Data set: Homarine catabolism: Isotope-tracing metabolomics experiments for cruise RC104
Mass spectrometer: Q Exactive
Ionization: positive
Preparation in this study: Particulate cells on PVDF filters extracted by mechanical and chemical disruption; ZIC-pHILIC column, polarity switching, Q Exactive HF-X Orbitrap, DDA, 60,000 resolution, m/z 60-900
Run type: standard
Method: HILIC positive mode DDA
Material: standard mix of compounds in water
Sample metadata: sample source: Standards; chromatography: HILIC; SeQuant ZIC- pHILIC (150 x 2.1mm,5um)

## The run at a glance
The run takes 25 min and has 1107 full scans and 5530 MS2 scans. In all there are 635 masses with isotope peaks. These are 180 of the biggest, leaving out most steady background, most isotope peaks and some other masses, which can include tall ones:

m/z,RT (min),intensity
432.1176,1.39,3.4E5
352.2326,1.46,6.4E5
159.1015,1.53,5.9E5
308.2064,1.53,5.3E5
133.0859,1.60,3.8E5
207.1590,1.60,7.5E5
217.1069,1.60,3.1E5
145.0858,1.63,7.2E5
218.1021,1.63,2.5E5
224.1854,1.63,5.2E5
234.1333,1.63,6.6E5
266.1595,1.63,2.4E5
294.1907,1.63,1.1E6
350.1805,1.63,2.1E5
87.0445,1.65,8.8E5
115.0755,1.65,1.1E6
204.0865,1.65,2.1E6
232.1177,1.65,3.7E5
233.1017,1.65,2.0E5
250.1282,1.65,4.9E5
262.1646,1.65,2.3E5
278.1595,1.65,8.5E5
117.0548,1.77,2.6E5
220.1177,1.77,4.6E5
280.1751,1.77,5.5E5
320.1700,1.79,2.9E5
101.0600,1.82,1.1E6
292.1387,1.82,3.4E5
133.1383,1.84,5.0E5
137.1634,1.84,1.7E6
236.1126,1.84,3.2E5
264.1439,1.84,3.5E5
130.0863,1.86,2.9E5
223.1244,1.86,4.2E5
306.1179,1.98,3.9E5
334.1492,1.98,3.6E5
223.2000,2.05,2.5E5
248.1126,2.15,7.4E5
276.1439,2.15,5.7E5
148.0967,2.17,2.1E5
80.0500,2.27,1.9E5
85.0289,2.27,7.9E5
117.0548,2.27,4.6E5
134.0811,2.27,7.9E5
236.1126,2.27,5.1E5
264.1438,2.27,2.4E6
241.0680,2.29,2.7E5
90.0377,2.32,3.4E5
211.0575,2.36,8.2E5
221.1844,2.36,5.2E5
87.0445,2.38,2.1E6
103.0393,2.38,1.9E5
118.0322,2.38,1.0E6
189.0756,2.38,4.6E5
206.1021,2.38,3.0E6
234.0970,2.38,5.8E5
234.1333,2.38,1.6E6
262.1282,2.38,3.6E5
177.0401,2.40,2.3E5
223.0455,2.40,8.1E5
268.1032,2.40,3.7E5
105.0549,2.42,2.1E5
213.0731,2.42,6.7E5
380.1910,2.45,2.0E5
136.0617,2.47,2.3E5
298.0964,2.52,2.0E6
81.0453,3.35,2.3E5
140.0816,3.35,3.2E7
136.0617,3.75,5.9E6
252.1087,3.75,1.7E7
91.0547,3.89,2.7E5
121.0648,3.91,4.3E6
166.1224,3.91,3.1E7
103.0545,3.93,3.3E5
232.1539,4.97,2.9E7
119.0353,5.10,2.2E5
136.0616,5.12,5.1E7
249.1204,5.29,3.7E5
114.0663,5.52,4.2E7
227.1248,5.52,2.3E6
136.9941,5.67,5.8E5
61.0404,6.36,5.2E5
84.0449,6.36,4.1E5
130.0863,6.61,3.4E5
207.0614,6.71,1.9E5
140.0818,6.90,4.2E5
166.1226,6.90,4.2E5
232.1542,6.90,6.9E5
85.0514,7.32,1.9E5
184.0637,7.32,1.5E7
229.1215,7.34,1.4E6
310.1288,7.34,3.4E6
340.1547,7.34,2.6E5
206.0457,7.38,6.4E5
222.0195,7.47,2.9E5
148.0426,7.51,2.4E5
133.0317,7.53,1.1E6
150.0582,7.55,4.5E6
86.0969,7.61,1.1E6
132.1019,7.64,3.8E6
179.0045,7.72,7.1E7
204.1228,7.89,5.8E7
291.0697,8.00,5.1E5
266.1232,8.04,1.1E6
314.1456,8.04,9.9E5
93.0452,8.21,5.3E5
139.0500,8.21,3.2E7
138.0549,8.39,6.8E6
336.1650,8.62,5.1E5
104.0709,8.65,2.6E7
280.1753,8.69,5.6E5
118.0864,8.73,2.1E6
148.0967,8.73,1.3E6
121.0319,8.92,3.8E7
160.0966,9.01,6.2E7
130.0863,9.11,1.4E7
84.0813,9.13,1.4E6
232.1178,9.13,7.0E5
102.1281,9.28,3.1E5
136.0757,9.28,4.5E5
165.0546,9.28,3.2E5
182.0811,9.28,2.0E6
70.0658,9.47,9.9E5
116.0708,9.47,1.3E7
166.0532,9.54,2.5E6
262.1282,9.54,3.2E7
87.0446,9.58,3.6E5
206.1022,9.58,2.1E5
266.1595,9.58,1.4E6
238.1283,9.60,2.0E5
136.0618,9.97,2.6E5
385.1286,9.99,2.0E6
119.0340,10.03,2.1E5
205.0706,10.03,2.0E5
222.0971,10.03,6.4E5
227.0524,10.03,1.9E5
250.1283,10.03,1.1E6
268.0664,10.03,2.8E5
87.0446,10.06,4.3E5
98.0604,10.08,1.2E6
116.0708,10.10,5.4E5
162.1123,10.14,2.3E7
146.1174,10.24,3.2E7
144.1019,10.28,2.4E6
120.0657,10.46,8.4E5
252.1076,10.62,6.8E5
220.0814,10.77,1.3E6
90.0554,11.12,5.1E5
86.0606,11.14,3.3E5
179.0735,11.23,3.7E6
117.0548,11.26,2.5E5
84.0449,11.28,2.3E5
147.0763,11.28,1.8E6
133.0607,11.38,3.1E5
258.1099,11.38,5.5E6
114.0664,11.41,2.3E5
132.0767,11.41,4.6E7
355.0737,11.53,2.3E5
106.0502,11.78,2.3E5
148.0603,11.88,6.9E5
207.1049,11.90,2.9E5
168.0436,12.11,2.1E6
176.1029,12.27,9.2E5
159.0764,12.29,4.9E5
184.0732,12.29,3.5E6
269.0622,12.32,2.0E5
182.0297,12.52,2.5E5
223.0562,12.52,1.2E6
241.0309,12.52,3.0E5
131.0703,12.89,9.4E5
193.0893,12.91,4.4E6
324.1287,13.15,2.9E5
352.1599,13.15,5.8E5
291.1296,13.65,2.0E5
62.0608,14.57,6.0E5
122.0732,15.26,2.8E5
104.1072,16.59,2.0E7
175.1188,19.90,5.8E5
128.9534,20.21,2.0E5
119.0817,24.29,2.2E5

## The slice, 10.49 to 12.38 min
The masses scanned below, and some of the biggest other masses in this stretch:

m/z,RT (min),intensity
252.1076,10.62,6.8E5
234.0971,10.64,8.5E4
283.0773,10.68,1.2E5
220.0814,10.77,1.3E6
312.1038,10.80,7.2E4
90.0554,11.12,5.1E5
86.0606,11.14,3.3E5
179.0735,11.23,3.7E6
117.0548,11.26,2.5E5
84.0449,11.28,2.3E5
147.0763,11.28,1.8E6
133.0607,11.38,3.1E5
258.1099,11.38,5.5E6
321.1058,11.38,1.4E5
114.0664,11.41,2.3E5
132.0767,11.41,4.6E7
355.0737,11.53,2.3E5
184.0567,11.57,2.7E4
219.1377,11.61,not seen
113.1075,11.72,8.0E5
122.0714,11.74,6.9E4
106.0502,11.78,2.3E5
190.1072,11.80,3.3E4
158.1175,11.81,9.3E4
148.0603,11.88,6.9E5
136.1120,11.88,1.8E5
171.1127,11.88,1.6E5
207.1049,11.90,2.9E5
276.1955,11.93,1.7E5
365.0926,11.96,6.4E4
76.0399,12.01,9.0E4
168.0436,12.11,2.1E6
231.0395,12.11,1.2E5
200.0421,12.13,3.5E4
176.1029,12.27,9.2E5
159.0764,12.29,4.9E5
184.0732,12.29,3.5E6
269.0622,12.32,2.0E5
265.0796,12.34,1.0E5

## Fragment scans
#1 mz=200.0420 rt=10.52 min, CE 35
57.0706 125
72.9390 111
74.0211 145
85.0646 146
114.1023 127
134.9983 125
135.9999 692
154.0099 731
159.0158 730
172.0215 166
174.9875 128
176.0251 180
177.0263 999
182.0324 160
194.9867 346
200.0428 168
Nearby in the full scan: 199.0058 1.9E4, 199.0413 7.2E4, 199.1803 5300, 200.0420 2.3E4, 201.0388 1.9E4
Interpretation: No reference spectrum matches. Formula: undetermined. Mass differences fit H2O to 182.0324.

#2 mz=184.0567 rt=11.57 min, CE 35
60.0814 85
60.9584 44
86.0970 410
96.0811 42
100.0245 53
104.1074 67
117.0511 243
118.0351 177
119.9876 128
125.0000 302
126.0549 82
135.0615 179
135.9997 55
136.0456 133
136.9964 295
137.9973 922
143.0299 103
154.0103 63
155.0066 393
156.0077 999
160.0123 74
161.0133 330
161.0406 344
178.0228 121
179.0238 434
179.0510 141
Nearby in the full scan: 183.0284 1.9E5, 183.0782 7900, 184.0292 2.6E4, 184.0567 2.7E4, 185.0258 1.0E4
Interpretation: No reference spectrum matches. Formula: undetermined. By mass alone: 60.0814 C3H10N+. The spectrum may be mixed.

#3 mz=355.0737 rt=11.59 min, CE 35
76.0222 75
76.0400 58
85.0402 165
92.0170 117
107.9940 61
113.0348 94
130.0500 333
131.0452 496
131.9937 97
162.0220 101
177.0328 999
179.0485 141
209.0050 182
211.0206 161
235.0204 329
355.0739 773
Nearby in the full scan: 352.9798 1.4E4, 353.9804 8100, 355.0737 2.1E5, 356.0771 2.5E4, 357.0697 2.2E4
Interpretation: Likely Cys-Gly disulfide, NC(CSSCC(N)C(=O)NCC(=O)O)C(=O)NCC(=O)O or a close isomer (C10H18N4O6S2, [M+H]+). Class: Carboxylic acids and derivatives.
Assigned peaks: 355.0739 = C10H19N4O6S2+ (precursor) | 235.0204 = C7H11N2O3S2+ | 211.0206 = C5H11N2O3S2+ | 209.0050 = C5H9N2O3S2+ | 179.0485 = C5H11N2O3S+ | 177.0328 = C5H9N2O3S+ | 162.0220 = C5H8NO3S+ | 131.0452 = C4H7N2O3+ | 130.0500 = C5H8NO3+ | 113.0348 = C4H5N2O2+ | 92.0170 = C2H6NOS+ | 85.0402 = C3H5N2O+ | 76.0400 = C2H6NO2+ | 76.0222 = C2H6NS+

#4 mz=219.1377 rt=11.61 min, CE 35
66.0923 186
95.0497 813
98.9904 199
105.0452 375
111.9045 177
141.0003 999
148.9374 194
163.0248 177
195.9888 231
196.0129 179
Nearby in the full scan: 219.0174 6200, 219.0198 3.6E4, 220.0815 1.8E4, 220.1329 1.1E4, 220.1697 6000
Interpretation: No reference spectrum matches. Formula: undetermined. By mass alone: 95.0497 C6H7O+.

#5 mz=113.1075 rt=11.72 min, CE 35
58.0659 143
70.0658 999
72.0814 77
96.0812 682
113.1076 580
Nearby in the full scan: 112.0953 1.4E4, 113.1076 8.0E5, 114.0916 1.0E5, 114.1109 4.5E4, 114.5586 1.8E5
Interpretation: C6H13N2+; most likely C6H12N2 as [M+H]+. No structure assigned.
Assigned peaks: 113.1076 = C6H13N2+ (precursor) | 96.0812 = C6H10N+ | 72.0814 = C4H10N+ | 70.0658 = C4H8N+ | 58.0659 = C3H8N+

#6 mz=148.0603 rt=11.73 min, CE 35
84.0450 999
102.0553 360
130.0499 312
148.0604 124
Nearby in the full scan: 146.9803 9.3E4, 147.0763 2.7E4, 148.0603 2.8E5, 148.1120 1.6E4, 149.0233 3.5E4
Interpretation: glutamic acid, C5H9NO4, [M+H]+, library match (level 2). SMILES OC(=O)C(N)CCC(=O)O.
Assigned peaks: 148.0604 = C5H10NO4+ (precursor) | 130.0499 = C5H8NO3+ | 102.0553 = C4H8NO2+ | 84.0450 = C4H6NO+

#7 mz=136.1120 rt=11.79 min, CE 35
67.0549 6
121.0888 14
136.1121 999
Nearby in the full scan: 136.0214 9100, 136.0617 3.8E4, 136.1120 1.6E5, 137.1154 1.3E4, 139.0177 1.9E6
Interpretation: Composition C9H14N+; not identified further.
Assigned peaks: 136.1121 = C9H14N+ (precursor) | 121.0888 = C8H11N+• | 67.0549 = C5H7+

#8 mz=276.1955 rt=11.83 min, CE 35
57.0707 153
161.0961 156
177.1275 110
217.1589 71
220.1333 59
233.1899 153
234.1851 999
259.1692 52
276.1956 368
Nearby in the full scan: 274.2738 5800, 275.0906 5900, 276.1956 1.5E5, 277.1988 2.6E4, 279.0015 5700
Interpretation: Composition C17H26NO2+; not identified further.
Assigned peaks: 276.1956 = C17H26NO2+ (precursor) | 259.1692 = C17H23O2+ | 234.1851 = C15H24NO+ | 233.1899 = C16H25O+ | 220.1333 = C13H18NO2+ | 217.1589 = C15H21O+ | 177.1275 = C12H17O+ | 161.0961 = C11H13O+ | 57.0707 = C4H9+
Ranked candidates for C17H25NO2 [M+H]+: CC(C)(C)c1cc(C2CC(=O)N2)cc(C(C)(C)C)c1O (in silico): 10% | 3-(3,5-ditert-butyl-2-hydroxyphenyl)prop-2-enamide, CC(C)(C)c1cc(C=CC(N)=O)c(O)c(C(C)(C)C)c1: 3% | other: 87%

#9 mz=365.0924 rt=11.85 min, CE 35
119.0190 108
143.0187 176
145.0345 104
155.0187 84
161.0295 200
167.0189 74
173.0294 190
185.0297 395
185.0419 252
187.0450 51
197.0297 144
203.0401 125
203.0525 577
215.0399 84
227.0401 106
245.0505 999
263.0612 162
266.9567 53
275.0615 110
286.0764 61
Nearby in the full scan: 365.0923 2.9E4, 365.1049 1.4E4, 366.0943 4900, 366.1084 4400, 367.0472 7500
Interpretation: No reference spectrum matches. Formula: undetermined. Mass differences fit C6H10O5 to 203.0401, C6H12O6 to 185.0297.

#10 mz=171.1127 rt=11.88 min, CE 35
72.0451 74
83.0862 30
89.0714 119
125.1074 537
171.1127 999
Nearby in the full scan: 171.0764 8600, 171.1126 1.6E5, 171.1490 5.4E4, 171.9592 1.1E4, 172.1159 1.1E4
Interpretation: C8H15N2O2+; most likely C8H14N2O2 as [M+H]+. No structure assigned.
Assigned peaks: 171.1127 = C8H15N2O2+ (precursor) | 125.1074 = C7H13N2+ | 89.0714 = C3H9N2O+ | 83.0862 = C6H11+ | 72.0451 = C3H6NO+

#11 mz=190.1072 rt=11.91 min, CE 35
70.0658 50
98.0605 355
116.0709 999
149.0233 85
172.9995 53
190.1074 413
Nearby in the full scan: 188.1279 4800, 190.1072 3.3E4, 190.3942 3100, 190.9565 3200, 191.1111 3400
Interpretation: Composition C8H16NO4+; not identified further. Class: Carboxylic acids and derivatives.
Assigned peaks: 190.1074 = C8H16NO4+ (precursor) | 116.0709 = C5H10NO2+ | 98.0605 = C5H8NO+ | 70.0658 = C4H8N+

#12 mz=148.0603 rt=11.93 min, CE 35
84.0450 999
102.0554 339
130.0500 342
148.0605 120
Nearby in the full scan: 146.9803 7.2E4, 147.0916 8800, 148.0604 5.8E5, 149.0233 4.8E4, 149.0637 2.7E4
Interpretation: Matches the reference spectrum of glutamic acid. Formula C5H9NO4, ion [M+H]+, structure C(N)(CCC(=O)O)C(=O)O.
Assigned peaks: 148.0605 = C5H10NO4+ (precursor) | 130.0500 = C5H8NO3+ | 102.0554 = C4H8NO2+ | 84.0450 = C4H6NO+

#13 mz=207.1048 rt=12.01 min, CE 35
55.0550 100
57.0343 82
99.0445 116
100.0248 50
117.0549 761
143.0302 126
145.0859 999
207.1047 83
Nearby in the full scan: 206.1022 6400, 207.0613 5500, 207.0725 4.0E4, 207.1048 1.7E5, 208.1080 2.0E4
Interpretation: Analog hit: a known compound | C[S+](C)CCC(O)CC(=O)[O-] | [M+H]+ | delta +28.0313 | +C2H4. (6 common, 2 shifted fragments) Ion C9H19O3S+, neutral C9H18O3S. The scaffold is a hypothesis.
Assigned peaks: 207.1047 = C9H19O3S+ (precursor) | 145.0859 = C7H13O3+ | 117.0549 = C5H9O3+ | 99.0445 = C5H7O2+ | 57.0343 = C3H5O+ | 55.0550 = C4H7+

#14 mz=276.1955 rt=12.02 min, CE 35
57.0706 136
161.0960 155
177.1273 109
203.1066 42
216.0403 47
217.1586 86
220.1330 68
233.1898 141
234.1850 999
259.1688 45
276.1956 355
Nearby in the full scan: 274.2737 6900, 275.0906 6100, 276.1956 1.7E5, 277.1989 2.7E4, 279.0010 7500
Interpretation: Composition C17H26NO2+; not identified further.
Assigned peaks: 276.1956 = C17H26NO2+ (precursor) | 234.1850 = C15H24NO+ | 233.1898 = C16H25O+ | 220.1330 = C13H18NO2+ | 217.1586 = C15H21O+ | 203.1066 = C13H15O2+ | 177.1273 = C12H17O+ | 161.0960 = C11H13O+ | 57.0706 = C4H9+
Ranked candidates for C17H25NO2 [M+H]+: CC(C)(C)c1cc(C2CC(=O)N2)cc(C(C)(C)C)c1O (in silico): 10% | 3-(3,5-ditert-butyl-2-hydroxyphenyl)prop-2-enamide, CC(C)(C)c1cc(C=CC(N)=O)c(O)c(C(C)(C)C)c1: 3% | other: 87%

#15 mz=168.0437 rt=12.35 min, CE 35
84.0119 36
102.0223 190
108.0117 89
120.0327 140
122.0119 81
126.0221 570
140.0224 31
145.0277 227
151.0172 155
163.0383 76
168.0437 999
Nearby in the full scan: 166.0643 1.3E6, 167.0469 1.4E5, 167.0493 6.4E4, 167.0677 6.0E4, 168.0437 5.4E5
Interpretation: [M+H]+ of C3H9N3O3S; a weak lead is 2-carbamimidamidoethanesulfonic acid, N=C(N)NCCS(=O)(=O)O or something close to it.
Assigned peaks: 168.0437 = C3H10N3O3S+ (precursor) | 151.0172 = C3H7N2O3S+ | 126.0221 = C2H8NO3S+ | 108.0117 = C2H6NO2S+
Ranked candidates for C3H9N3O3S [M+H]+: 2-carbamimidamidoethanesulfonic acid, N=C(N)NCCS(=O)(=O)O: 14% | other: 86%

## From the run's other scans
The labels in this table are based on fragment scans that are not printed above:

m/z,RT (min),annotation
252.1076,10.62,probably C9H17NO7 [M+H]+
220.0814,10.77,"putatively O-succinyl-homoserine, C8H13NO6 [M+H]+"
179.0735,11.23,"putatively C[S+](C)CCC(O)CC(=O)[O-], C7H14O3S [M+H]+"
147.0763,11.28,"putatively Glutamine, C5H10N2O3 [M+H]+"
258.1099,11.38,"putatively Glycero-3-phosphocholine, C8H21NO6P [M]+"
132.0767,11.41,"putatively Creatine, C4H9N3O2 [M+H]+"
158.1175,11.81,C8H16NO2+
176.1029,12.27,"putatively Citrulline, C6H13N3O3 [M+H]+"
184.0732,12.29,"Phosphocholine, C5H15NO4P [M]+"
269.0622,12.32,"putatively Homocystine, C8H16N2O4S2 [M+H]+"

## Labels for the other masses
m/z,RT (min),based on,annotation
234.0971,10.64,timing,probably [M+H-H2O]+ of the molecule that gives 252.1076 (C9H17NO7)
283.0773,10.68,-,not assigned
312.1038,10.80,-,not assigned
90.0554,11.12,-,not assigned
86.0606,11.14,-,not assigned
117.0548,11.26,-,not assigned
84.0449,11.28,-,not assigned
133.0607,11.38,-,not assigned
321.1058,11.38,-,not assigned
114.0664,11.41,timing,probably [M+H-H2O]+ of the molecule that gives 132.0767 (putatively Creatine)
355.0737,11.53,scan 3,"likely Cys-Gly disulfide or an isomer, C10H18N4O6S2 [M+H]+"
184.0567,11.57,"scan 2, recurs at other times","not assigned (perhaps background, or a peak's tail)"
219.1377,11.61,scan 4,not assigned
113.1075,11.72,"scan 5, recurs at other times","probably C6H12N2 [M+H]+ (perhaps background, or a peak's tail)"
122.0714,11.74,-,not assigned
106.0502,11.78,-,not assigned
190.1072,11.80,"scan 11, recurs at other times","C8H16NO4+ (perhaps background, or a peak's tail)"
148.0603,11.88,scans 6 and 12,"putatively glutamic acid, C5H9NO4 [M+H]+"
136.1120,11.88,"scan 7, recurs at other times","C9H14N+ (perhaps background, or a peak's tail)"
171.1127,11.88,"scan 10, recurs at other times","probably C8H14N2O2 [M+H]+ (perhaps background, or a peak's tail)"
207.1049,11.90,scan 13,probably C9H18O3S [M+H]+
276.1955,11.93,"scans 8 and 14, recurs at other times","C17H26NO2+ (perhaps background, or a peak's tail)"
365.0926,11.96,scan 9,not assigned
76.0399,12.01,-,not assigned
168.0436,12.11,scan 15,"tentatively 2-carbamimidamidoethanesulfonic acid or an isomer, C3H9N3O3S [M+H]+"
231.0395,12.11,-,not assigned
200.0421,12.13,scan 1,not assigned
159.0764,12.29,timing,probably [M+H-NH3]+ of the molecule that gives 176.1029 (putatively Citrulline)
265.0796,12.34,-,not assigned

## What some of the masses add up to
- At 10.62 min, 2 masses probably come from one molecule, C9H17NO7: 252.1076 [M+H]+ and 234.0971 [M+H-H2O]+.
- At 11.41 min, 2 masses probably come from one molecule, putatively Creatine (C4H9N3O2): 132.0767 [M+H]+ and 114.0664 [M+H-H2O]+.
- At 12.27 min, 2 masses probably come from one molecule, putatively Citrulline (C6H13N3O3): 176.1029 [M+H]+ and 159.0764 [M+H-NH3]+.